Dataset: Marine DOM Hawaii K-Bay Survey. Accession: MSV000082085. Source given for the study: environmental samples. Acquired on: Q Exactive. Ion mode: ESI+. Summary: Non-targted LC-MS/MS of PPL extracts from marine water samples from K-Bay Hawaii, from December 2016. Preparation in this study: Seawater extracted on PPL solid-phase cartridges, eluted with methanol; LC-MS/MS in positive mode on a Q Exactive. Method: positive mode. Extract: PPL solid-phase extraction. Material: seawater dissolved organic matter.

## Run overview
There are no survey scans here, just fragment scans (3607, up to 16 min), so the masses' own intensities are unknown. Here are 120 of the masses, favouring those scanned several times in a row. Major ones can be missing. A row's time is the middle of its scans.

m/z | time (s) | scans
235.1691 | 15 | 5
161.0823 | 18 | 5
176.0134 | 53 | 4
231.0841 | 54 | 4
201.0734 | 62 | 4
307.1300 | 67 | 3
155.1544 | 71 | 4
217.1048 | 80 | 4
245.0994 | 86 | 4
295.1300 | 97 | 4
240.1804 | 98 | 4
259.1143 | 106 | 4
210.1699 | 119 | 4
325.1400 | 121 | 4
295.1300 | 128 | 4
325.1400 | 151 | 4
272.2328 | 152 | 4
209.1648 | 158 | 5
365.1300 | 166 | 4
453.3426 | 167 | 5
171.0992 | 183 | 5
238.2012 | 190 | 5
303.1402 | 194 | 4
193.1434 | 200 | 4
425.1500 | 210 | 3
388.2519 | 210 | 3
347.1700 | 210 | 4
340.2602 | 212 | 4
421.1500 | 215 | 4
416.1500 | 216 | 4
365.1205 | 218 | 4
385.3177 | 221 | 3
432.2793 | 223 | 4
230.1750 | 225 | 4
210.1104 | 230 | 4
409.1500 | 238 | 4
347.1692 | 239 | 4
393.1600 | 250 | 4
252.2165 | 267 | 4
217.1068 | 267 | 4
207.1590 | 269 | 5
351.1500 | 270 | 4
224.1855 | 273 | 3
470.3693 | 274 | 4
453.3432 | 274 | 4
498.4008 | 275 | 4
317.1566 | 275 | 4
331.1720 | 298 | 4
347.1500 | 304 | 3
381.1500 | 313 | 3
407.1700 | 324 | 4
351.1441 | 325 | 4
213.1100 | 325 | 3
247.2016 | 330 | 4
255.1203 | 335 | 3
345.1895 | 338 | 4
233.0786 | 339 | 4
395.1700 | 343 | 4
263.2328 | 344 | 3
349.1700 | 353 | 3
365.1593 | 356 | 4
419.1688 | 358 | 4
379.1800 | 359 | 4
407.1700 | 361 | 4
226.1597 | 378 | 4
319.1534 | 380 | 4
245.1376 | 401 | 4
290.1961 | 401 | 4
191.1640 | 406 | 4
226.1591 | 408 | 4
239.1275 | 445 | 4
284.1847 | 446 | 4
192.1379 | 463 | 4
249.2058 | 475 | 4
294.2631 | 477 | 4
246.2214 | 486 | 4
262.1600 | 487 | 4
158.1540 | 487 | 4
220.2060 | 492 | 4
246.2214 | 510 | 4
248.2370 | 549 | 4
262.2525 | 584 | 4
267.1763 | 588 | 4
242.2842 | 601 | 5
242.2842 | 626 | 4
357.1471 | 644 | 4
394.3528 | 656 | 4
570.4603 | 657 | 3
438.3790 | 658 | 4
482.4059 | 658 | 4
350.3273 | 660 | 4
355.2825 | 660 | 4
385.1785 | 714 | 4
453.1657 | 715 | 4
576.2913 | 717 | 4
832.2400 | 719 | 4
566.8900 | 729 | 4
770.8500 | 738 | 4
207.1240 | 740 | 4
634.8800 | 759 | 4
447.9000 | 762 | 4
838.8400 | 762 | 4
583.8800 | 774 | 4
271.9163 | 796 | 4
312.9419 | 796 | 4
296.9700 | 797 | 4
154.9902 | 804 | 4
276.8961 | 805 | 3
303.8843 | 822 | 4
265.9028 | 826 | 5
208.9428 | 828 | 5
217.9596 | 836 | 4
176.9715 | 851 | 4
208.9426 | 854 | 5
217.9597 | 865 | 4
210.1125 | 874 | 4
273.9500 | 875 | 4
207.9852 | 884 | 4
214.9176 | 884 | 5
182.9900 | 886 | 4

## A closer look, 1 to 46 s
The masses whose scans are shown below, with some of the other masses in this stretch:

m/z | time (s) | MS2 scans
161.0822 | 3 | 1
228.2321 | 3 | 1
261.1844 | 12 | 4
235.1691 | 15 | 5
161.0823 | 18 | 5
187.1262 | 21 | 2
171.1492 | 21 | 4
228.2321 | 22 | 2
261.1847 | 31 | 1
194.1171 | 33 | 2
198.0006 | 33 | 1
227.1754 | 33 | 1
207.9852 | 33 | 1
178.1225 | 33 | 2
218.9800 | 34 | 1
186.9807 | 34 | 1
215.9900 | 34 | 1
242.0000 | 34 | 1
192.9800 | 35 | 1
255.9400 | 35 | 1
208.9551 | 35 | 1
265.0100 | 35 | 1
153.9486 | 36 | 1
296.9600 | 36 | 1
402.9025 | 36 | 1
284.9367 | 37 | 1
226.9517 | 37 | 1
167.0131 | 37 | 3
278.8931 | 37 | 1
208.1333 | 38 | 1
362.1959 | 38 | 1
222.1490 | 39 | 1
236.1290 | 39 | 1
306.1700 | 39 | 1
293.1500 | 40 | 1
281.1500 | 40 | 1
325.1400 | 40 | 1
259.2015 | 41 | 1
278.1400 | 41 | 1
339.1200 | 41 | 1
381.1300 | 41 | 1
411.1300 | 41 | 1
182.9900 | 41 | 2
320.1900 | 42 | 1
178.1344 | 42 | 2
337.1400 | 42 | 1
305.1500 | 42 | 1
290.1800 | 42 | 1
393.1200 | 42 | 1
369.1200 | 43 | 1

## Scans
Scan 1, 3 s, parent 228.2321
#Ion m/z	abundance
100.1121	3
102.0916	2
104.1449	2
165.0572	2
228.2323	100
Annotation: Ion formula C14H30NO+; adduct and structure open.
Peak assignments: 100.1121 C6H14N+ | 102.0916 C5H12NO+ | 228.2323 C14H30NO+ precursor

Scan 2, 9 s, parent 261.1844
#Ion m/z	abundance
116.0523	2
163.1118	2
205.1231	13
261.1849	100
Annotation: Ion formula probably C17H25O2+.
Peak assignments: 163.1118 C11H15O+ loss of C6H10O | 205.1231 C13H17O2+ loss of C4H8 | 261.1849 C17H25O2+ precursor

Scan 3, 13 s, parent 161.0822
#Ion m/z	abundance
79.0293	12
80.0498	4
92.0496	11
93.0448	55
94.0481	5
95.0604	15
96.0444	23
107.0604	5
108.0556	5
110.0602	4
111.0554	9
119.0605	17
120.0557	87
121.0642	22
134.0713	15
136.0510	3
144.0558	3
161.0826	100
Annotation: Ion formula C8H9N4+; adduct and structure open.
Peak assignments: 79.0293 C4H3N2+ loss of C4H6N2 | 80.0498 C5H6N+ loss of C3H3N3 | 92.0496 C6H6N+ loss of C2H3N3 | 93.0448 C5H5N2+ loss of C3H4N2 | 95.0604 C5H7N2+ loss of C3H2N2 | 107.0604 C6H7N2+ loss of C2H2N2 | 108.0556 C5H6N3+ loss of C3H3N | 119.0605 C7H7N2+ loss of CH2N2 | 120.0557 C6H6N3+ loss of C2H3N | 121.0642 C6H7N3+• | 134.0713 C7H8N3+ loss of HCN | 161.0826 C8H9N4+ precursor

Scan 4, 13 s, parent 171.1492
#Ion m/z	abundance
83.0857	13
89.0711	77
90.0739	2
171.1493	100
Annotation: Ion C9H19N2O+, likely [M+H]+ of C9H18N2O; structure open.
Chance of each structure for C9H18N2O [M+H]+: 3-Cyclohexyl-1,1-dimethylurea, CN(C)C(=O)NC1CCCCC1: 24% | 1-Cyclohexyl-3-ethylurea, CCNC(=O)NC1CCCCC1: 5% | not listed: 71%
Peak assignments: 83.0857 C6H11+ loss of C3H8N2O | 89.0711 C3H9N2O+ loss of C6H10 | 171.1493 C9H19N2O+ precursor

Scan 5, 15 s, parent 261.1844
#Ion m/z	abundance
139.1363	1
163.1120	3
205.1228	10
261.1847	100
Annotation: Ion C17H25O2+, likely [M+H]+ of C17H24O2; structure open.
Peak assignments: 163.1120 C11H15O+ loss of C6H10O | 205.1228 C13H17O2+ loss of C4H8 | 261.1847 C17H25O2+ precursor

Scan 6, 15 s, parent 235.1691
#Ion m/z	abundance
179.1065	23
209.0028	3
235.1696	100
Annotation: Ion C15H23O2+, likely [M+H]+ of C15H22O2; structure open. This scan alone may not settle the call.
Chance of each structure for C15H22O2 [M+H]+: 5-methoxy-2,3,4-trimethyl-6-(3-methylbut-2-enyl)phenol, COc1c(C)c(C)c(C)c(O)c1CC=C(C)C: 15% | not listed: 85%
Peak assignments: 179.1065 C11H15O2+ loss of C4H8 | 235.1696 C15H23O2+ precursor

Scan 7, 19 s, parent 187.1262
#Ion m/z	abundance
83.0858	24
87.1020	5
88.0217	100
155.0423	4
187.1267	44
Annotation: Ion C9H19N2S+, likely [M+H]+ of C9H18N2S; structure open.
Chance of each structure for C9H18N2S [M+H]+: 3-cyclohexyl-1,1-dimethylthiourea, CN(C)C(=S)NC1CCCCC1: 18% | 3-butyl-2,3,6,7-tetrahydro-1,4-thiazepin-5-amine, CCCCC1CSCCC(N)=N1: 5% | not listed: 77%
Peak assignments: 83.0858 C6H11+ | 88.0217 C3H6NS+ loss of C6H13N | 187.1267 C9H19N2S+ precursor

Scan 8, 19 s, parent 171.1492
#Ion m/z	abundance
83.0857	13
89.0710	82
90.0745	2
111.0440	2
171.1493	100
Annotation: Ion C9H19N2O+, likely [M+H]+ of C9H18N2O; structure open.
Chance of each structure for C9H18N2O [M+H]+: 3-Cyclohexyl-1,1-dimethylurea, CN(C)C(=O)NC1CCCCC1: 25% | 1-Cyclohexyl-3-ethylurea, CCNC(=O)NC1CCCCC1: 5% | not listed: 70%
Peak assignments: 83.0857 C6H11+ loss of C3H8N2O | 89.0710 C3H9N2O+ loss of C6H10 | 171.1493 C9H19N2O+ precursor

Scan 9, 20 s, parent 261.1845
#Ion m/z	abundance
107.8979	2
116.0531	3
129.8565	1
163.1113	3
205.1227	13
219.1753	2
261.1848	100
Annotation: Ion formula probably C17H25O2+.
Peak assignments: 163.1113 C11H15O+ loss of C6H10O | 205.1227 C13H17O2+ loss of C4H8 | 219.1753 C15H23O+ loss of C2H2O | 261.1848 C17H25O2+ precursor

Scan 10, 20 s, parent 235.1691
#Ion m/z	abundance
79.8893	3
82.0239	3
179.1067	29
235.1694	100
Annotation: Ion C15H23O2+, likely [M+H]+ of C15H22O2; structure open.
Peak assignments: 179.1067 C11H15O2+ loss of C4H8 | 235.1694 C15H23O2+ precursor

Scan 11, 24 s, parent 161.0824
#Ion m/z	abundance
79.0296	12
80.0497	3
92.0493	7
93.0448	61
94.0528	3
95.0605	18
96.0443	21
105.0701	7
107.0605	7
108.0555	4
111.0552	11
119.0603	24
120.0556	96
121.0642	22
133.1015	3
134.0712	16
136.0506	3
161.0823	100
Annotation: Ion formula C8H9N4+; adduct and structure open.
Peak assignments: 79.0296 C4H3N2+ loss of C4H6N2 | 92.0493 C6H6N+ loss of C2H3N3 | 93.0448 C5H5N2+ loss of C3H4N2 | 95.0605 C5H7N2+ loss of C3H2N2 | 107.0605 C6H7N2+ loss of C2H2N2 | 108.0555 C5H6N3+ loss of C3H3N | 119.0603 C7H7N2+ loss of CH2N2 | 120.0556 C6H6N3+ loss of C2H3N | 121.0642 C6H7N3+• | 134.0712 C7H8N3+ loss of HCN | 161.0823 C8H9N4+ precursor

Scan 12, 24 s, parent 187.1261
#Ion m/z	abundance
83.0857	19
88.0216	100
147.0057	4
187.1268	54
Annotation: Ion C9H19N2S+, likely [M+H]+ of C9H18N2S; structure open.
Chance of each structure for C9H18N2S [M+H]+: 3-cyclohexyl-1,1-dimethylthiourea, CN(C)C(=S)NC1CCCCC1: 18% | 3-butyl-2,3,6,7-tetrahydro-1,4-thiazepin-5-amine, CCCCC1CSCCC(N)=N1: 4% | not listed: 78%
Peak assignments: 83.0857 C6H11+ | 88.0216 C3H6NS+ loss of C6H13N | 187.1268 C9H19N2S+ precursor

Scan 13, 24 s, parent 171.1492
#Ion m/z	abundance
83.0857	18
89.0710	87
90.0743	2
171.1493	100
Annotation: Ion C9H19N2O+, likely [M+H]+ of C9H18N2O; structure open.
Chance of each structure for C9H18N2O [M+H]+: 1-Cyclohexyl-3-ethylurea, CCNC(=O)NC1CCCCC1: 18% | 3-Cyclohexyl-1,1-dimethylurea, CN(C)C(=O)NC1CCCCC1: 5% | not listed: 77%
Peak assignments: 83.0857 C6H11+ loss of C3H8N2O | 89.0710 C3H9N2O+ loss of C6H10 | 171.1493 C9H19N2O+ precursor

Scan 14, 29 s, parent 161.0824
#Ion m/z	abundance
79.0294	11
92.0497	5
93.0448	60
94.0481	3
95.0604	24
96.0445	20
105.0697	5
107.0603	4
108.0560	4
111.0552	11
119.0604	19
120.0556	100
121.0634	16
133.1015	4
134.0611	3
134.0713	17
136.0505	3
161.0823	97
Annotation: Ion formula C8H9N4+; adduct and structure open.
Peak assignments: 79.0294 C4H3N2+ loss of C4H6N2 | 92.0497 C6H6N+ loss of C2H3N3 | 93.0448 C5H5N2+ loss of C3H4N2 | 95.0604 C5H7N2+ loss of C3H2N2 | 108.0560 C5H6N3+ loss of C3H3N | 119.0604 C7H7N2+ loss of CH2N2 | 120.0556 C6H6N3+ loss of C2H3N | 121.0634 C6H7N3+• | 134.0713 C7H8N3+ loss of HCN | 161.0823 C8H9N4+ precursor

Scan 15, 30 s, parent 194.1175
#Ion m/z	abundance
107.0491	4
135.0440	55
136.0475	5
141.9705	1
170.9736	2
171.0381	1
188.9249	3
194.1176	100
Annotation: Ion formula C11H16NO2+; adduct and structure open.
Peak assignments: 107.0491 C7H7O+ loss of C4H9NO | 135.0440 C8H7O2+ loss of C3H9N | 194.1176 C11H16NO2+ precursor

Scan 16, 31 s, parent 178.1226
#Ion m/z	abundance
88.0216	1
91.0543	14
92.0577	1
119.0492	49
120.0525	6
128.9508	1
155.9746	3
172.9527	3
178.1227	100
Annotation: Ion formula C11H16NO+; adduct and structure open.
Peak assignments: 91.0543 C7H7+ loss of C4H9NO | 119.0492 C8H7O+ loss of C3H9N | 178.1227 C11H16NO+ precursor

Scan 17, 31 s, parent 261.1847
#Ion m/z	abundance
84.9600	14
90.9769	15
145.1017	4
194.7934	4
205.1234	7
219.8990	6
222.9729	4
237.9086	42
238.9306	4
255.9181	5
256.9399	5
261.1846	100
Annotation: Likely inorganic or metal-containing ion.

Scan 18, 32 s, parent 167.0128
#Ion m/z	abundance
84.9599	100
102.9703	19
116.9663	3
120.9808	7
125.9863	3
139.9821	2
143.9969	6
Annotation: Likely inorganic or metal-containing ion.

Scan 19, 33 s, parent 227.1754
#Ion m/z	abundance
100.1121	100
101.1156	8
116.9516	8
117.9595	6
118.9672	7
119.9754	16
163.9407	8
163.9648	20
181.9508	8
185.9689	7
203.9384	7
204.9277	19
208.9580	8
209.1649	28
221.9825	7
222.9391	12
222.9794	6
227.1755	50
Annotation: Ion C12H23N2O2+, likely [M+H]+ of C12H22N2O2; structure open.
Peak assignments: 100.1121 C6H14N+ | 209.1649 C12H21N2O+ loss of H2O | 227.1755 C12H23N2O2+ precursor

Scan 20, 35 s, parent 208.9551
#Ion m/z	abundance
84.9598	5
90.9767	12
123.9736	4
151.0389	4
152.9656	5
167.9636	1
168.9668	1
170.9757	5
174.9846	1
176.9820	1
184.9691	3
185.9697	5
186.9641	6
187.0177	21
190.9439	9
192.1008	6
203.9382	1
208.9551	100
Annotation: Likely inorganic or metal-containing ion.

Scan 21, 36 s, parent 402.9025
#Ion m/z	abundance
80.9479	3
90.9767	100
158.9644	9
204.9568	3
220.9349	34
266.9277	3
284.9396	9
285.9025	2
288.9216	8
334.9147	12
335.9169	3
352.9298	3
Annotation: Likely inorganic or metal-containing ion.

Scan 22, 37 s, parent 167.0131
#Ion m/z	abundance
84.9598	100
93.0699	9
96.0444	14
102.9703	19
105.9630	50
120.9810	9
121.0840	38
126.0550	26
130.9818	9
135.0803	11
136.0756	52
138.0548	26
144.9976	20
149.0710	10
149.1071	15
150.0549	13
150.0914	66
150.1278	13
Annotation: Likely calcium adduct ion: CaC5H7N2O2+. This scan alone may not settle the call.

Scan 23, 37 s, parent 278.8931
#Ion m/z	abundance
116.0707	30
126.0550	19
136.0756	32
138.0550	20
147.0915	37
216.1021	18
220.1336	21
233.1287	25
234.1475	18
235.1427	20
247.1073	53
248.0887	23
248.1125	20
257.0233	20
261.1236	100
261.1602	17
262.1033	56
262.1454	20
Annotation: Not annotated.

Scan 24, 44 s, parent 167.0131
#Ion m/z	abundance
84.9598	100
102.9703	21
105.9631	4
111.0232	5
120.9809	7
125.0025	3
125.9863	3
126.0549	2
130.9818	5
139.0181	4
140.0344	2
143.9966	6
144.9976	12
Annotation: Likely inorganic or metal-containing ion.

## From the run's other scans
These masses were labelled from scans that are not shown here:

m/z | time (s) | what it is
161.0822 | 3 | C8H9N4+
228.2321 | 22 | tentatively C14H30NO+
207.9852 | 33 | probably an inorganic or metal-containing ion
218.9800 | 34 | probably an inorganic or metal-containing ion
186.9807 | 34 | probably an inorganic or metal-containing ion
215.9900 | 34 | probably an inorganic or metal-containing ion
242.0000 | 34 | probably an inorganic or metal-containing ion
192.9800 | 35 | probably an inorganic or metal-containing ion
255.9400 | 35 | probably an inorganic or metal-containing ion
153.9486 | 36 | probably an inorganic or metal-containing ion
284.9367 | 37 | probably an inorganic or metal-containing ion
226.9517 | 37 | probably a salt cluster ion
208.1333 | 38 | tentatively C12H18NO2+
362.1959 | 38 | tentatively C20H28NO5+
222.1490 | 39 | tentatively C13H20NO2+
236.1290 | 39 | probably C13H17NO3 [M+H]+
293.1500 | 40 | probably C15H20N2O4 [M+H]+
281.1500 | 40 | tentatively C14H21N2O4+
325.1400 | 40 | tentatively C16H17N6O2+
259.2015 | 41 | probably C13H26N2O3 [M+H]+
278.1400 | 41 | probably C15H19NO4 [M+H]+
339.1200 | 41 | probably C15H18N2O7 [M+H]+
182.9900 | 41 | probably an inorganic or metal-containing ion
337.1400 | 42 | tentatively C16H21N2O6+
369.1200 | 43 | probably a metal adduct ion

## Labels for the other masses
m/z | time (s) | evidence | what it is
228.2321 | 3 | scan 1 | C14H30NO+
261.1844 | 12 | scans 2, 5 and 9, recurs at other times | probably C17H24O2 [M+H]+ (perhaps background, or a peak's tail)
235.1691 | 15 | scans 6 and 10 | probably C15H22O2 [M+H]+
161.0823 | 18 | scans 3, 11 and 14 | C8H9N4+
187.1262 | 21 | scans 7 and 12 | probably C9H18N2S [M+H]+
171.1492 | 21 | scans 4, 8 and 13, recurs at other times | probably C9H18N2O [M+H]+ (perhaps background, or a peak's tail)
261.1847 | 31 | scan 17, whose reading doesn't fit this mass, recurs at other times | not assigned (perhaps background, or a peak's tail)
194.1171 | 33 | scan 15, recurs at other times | C11H16NO2+ (perhaps background, or a peak's tail)
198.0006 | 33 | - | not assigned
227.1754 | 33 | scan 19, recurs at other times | probably C12H22N2O2 [M+H]+ (perhaps background, or a peak's tail)
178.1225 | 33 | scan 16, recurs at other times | C11H16NO+ (perhaps background, or a peak's tail)
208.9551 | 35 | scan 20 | probably an inorganic or metal-containing ion
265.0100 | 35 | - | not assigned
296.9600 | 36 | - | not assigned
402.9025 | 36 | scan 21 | probably an inorganic or metal-containing ion
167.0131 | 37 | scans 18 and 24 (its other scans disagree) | probably an inorganic or metal-containing ion
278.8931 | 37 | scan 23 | not assigned
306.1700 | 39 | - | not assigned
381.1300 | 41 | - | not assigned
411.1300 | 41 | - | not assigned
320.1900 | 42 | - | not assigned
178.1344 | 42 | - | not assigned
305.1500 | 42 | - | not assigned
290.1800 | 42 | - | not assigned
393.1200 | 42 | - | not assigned